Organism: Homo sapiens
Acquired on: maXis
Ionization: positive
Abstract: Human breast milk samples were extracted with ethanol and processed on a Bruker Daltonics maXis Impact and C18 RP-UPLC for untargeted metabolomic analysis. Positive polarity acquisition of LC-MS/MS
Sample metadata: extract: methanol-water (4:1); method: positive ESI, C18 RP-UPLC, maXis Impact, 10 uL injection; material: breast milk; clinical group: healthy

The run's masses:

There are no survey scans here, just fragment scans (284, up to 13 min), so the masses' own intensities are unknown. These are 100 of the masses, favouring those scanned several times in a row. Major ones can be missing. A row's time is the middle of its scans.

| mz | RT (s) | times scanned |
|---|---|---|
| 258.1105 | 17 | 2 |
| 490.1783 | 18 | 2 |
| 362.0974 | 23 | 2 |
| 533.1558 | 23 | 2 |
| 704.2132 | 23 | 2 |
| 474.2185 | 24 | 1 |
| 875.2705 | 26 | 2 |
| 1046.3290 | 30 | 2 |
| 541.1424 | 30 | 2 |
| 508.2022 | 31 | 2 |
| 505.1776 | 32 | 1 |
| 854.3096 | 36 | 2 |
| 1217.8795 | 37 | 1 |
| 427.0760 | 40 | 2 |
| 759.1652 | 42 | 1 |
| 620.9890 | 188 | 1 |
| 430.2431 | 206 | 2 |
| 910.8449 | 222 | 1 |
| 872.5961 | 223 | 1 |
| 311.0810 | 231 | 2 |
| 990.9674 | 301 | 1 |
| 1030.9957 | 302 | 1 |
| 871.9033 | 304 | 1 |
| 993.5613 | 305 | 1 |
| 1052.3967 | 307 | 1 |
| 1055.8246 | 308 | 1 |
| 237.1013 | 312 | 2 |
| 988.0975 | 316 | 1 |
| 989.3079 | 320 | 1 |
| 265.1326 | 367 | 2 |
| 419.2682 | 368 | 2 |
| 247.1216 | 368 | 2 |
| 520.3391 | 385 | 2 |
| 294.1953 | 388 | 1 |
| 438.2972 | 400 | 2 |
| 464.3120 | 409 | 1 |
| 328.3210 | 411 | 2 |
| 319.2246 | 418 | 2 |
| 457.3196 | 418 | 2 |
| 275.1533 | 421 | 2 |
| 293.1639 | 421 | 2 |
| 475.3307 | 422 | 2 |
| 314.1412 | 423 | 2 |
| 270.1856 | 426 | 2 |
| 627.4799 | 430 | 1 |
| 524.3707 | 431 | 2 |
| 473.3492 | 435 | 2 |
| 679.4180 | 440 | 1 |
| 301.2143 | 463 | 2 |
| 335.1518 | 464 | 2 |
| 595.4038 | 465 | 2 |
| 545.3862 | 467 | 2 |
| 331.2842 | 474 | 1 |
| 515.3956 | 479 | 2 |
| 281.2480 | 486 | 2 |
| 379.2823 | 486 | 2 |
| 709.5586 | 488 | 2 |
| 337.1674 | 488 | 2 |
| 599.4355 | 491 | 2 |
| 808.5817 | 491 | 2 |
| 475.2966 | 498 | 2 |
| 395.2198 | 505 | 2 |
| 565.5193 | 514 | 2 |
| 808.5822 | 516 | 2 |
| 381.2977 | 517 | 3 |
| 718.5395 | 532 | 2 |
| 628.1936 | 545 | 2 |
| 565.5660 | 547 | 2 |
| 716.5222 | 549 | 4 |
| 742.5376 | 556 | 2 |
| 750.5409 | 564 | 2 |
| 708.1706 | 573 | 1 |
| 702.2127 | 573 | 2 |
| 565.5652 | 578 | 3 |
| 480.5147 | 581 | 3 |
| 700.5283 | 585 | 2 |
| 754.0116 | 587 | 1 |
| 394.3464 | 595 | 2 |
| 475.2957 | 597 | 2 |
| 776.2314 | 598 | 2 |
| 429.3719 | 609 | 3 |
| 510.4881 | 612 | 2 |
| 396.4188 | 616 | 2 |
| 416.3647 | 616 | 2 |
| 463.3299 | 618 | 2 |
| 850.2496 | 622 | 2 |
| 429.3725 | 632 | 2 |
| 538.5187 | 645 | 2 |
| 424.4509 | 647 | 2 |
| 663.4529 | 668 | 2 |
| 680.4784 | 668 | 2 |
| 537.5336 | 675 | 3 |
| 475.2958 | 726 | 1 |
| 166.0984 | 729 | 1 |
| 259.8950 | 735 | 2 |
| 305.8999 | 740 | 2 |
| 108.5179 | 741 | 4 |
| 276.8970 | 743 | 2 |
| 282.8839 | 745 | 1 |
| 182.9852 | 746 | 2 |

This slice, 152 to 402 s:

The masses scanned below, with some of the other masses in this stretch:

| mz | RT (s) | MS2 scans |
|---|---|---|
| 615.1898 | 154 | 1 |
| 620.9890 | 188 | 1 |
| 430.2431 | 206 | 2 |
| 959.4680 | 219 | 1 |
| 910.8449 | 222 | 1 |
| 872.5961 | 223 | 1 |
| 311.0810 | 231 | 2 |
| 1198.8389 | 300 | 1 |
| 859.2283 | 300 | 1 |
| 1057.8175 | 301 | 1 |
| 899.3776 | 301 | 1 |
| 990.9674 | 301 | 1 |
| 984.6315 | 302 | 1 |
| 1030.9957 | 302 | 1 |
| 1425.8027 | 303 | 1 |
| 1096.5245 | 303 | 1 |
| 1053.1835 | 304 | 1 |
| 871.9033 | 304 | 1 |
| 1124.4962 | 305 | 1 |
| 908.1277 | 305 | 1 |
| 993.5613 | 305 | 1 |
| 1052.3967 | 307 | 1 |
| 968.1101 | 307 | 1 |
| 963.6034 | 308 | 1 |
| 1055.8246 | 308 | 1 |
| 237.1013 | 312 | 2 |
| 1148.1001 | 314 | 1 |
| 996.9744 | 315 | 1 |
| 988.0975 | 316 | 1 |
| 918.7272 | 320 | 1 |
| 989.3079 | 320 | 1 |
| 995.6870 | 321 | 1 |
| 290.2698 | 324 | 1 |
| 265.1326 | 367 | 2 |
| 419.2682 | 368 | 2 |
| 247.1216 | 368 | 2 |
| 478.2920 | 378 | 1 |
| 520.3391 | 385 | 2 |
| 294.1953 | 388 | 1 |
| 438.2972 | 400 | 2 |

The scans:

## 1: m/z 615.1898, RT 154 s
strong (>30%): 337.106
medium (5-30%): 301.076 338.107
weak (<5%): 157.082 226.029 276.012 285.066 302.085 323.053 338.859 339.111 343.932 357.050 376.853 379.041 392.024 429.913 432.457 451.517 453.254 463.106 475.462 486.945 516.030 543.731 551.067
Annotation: No confident formula. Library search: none.

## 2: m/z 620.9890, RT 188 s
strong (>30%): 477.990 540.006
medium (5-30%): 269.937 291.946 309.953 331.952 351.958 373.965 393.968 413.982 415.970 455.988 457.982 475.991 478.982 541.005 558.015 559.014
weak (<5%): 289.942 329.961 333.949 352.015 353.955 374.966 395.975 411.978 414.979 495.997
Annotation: Likely inorganic or metal-containing ion.

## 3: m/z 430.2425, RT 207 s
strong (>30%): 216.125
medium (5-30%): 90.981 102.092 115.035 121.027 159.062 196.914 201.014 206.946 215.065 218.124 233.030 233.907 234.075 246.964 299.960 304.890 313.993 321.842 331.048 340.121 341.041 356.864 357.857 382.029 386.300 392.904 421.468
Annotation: Tentative composition C21H36NO8+. This scan alone may not settle the call.

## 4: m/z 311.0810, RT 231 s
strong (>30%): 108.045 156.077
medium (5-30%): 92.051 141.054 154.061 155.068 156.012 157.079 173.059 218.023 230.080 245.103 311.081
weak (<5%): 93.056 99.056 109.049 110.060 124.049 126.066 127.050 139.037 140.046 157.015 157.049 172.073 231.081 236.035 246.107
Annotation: [M+H]+ of C12H14N4O4S, probably Sulfadimethoxine, COc1cc(NS(=O)(=O)c2ccc(N)cc2)nc(OC)n1. Likely class: Benzene and substituted derivatives.
Structure candidates for C12H14N4O4S [M+H]+, most likely first: Sulfadimethoxine, COc1cc(NS(=O)(=O)c2ccc(N)cc2)nc(OC)n1 (0.78); sulphamoprine, COc1cc(OC)nc(NS(=O)(=O)c2ccc(N)cc2)n1 (0.09); Sulfadoxine, COc1ncnc(NS(=O)(=O)c2ccc(N)cc2)c1OC (0.05); not listed (0.08)
Peak formulas, by exact mass: 92.051: C6H6N+ (piece *c1ccc(N)cc1); 108.045: C6H6NO+; 127.050: C5H7N2O2+ (C7H8N2O2S lost); 154.061: C6H8N3O2+ (piece *Nc1cc(OC)nc(OC)n1); 156.012: C6H6NO2S+ (piece *S(=O)(=O)c1ccc(N)cc1); 156.077: C6H10N3O2+ (piece *Nc1cc(OC)nc(OC)n1); 173.059: C9H7N3O+•; 218.023: C6H8N3O4S+ (piece *S(=O)(=O)Nc1cc(OC)nc(OC)n1); 245.103: C12H13N4O2+ (H2O2S lost); 311.081: C12H15N4O4S+ precursor

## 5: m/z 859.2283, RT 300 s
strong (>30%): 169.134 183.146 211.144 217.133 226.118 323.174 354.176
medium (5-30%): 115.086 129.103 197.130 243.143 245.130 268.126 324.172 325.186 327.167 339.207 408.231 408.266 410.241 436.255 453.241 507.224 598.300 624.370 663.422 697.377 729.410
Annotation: Low-mass fragments fit 169.134 C9H17N2O+, 129.103 C6H13N2O+, 115.086 C5H11N2O+. No confident formula. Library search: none.

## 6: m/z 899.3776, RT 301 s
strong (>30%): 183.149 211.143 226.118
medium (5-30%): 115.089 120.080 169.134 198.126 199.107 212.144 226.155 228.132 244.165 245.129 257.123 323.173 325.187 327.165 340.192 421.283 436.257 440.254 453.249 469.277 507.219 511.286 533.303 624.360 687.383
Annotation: Low-mass fragments fit 169.134 C9H17N2O+, 120.080 C8H10N+. Possible markers: 120.080 (phenylalanine immonium). No confident formula. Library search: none.

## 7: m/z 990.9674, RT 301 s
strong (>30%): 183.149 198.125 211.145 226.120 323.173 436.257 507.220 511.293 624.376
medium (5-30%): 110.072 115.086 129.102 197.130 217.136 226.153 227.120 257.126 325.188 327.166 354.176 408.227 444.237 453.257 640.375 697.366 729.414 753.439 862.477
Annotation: Low-mass fragments fit 129.102 C6H13N2O+, 115.086 C5H11N2O+. No confident formula. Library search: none.

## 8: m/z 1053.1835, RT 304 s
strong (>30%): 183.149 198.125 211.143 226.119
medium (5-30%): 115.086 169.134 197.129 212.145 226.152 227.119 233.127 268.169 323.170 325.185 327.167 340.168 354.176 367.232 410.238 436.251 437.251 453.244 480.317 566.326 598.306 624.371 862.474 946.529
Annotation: Low-mass fragments fit 169.134 C9H17N2O+, 115.086 C5H11N2O+. No confident formula. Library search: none.

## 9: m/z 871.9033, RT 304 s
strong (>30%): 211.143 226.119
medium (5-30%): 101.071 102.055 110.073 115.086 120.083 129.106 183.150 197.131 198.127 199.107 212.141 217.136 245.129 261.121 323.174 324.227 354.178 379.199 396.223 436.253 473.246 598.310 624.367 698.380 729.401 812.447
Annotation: Low-mass fragments fit 102.055 C4H8NO2+, 101.071 C4H9N2O+. No confident formula. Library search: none.

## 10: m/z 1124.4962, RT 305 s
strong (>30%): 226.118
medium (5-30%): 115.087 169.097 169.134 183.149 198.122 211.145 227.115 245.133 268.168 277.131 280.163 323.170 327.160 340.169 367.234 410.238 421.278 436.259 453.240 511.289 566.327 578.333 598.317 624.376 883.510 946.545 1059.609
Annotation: Low-mass fragments fit 169.134 C9H17N2O+, 115.087 C5H11N2O+. No confident formula. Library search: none.

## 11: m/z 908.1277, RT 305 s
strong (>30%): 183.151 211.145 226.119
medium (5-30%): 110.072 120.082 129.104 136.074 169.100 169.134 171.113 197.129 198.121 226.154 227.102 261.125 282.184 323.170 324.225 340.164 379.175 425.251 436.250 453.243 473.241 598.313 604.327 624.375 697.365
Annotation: Low-mass fragments fit 169.134 C9H17N2O+, 120.082 C8H10N+. Possible markers: 120.082 (phenylalanine immonium). No confident formula. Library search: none.

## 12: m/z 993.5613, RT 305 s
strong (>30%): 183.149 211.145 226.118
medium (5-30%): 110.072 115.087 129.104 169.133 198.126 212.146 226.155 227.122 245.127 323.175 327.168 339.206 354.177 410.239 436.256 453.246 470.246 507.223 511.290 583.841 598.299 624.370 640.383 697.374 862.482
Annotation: Tentative composition C46H77N10O14+.
Peak formulas, by exact mass: 110.072: C5H8N3+; 115.087: C5H11N2O+; 183.149: C10H19N2O+; 211.145: C11H19N2O2+; 226.118: C10H16N3O3+; 226.155: C11H20N3O2+

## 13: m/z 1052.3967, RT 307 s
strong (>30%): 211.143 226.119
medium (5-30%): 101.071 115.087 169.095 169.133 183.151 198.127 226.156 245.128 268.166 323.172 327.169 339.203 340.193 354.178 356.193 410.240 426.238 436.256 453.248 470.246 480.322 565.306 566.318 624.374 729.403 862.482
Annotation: Low-mass fragments fit 115.087 C5H11N2O+, 101.071 C4H9N2O+. No confident formula. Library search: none.

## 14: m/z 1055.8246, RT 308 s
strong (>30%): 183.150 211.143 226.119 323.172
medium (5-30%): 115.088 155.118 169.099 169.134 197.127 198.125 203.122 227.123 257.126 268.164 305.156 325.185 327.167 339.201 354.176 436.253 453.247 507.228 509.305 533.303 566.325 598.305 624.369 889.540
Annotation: Low-mass fragments fit 169.134 C9H17N2O+, 155.118 C8H15N2O+, 115.088 C5H11N2O+. No confident formula. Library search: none.

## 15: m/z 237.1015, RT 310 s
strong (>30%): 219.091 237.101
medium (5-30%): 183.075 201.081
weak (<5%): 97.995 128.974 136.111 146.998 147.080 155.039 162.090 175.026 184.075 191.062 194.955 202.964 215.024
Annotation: Mass differences fit H2O to 219.091, 2 H2O to 201.081. No confident formula. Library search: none.

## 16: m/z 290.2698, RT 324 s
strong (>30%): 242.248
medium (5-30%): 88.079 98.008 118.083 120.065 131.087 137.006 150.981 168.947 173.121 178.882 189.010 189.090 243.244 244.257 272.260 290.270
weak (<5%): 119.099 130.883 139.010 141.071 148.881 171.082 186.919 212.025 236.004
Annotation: Tentative composition C16H36NO3+.
Peak formulas, by exact mass: 120.065: C4H10NO3+ (C12H26 lost); 242.248: C15H32NO+ (CH4O2 lost); 272.260: C16H34NO2+ (H2O lost); 290.270: C16H36NO3+ precursor

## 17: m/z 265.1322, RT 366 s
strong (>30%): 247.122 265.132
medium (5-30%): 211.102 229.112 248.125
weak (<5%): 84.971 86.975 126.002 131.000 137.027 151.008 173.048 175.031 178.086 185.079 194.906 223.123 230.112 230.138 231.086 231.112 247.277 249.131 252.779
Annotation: Tentative composition C17H17N2O+. This scan alone may not settle the call.

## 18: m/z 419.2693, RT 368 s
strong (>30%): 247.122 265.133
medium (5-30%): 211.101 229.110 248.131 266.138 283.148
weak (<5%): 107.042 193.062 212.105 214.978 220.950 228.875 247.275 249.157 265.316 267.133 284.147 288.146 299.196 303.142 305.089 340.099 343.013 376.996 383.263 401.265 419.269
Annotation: Formula candidates: C27H35N2O2+ 0.38. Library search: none.

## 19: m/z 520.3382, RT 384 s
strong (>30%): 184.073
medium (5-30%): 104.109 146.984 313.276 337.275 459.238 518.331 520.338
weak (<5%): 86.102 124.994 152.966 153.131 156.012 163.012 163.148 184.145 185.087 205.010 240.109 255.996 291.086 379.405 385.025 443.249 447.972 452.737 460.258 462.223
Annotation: Tentatively the lipid LPC 18:2 (C26H50NO7P, [M+H]+).
Peak formulas, by exact mass: 146.984: C4H4O4P+; 184.073: C5H15NO4P+; 313.276: C19H37O3+; 337.275: C21H37O3+ (C5H14NO4P lost)

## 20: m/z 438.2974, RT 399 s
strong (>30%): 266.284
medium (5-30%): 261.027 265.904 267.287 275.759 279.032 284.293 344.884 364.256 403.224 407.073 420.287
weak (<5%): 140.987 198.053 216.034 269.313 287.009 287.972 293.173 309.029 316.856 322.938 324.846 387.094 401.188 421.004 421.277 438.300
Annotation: Tentatively the lipid LPE O-16:1 (C21H44NO6P, [M+H]+).
Peak formulas, by exact mass: 198.053: C5H13NO5P+; 266.284: C18H36N+ (C3H9O6P lost); 420.287: C21H43NO5P+ (H2O lost); 438.300: C21H45NO6P+ precursor

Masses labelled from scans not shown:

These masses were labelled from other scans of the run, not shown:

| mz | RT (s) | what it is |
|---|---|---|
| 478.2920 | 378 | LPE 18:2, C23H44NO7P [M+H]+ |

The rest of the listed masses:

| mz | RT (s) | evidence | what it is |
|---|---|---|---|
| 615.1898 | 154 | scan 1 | unknown |
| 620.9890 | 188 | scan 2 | probably an inorganic or metal-containing ion |
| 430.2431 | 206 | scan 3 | tentatively C21H36NO8+ |
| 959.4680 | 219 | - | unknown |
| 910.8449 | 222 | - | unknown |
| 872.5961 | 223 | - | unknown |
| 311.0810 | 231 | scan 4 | likely Sulfadimethoxine, C12H14N4O4S [M+H]+, often an added standard |
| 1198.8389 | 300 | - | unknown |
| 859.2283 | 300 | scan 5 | unknown |
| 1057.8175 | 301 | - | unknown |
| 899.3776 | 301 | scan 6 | unknown |
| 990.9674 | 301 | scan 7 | unknown |
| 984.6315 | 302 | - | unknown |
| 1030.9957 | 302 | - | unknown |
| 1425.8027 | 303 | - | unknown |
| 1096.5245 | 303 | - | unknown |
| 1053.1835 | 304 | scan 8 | unknown |
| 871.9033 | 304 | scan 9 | unknown |
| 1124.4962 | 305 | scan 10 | unknown |
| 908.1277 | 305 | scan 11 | unknown |
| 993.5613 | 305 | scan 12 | tentatively C46H77N10O14+ |
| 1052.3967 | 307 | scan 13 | unknown |
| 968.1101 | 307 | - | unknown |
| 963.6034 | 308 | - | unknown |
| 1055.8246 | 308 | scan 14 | unknown |
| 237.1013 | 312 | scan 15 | unknown |
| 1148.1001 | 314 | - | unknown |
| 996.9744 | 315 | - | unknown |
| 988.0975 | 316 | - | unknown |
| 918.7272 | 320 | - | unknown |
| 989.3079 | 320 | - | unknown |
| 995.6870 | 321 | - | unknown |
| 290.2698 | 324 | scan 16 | tentatively C16H36NO3+ |
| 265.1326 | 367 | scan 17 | tentatively C17H17N2O+ |
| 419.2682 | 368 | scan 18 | unknown |
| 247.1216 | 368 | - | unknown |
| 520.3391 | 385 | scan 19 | tentatively LPC 18:2, C26H50NO7P [M+H]+ |
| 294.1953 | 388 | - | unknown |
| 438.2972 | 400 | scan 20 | tentatively LPE O-16:1, C21H44NO6P [M+H]+ |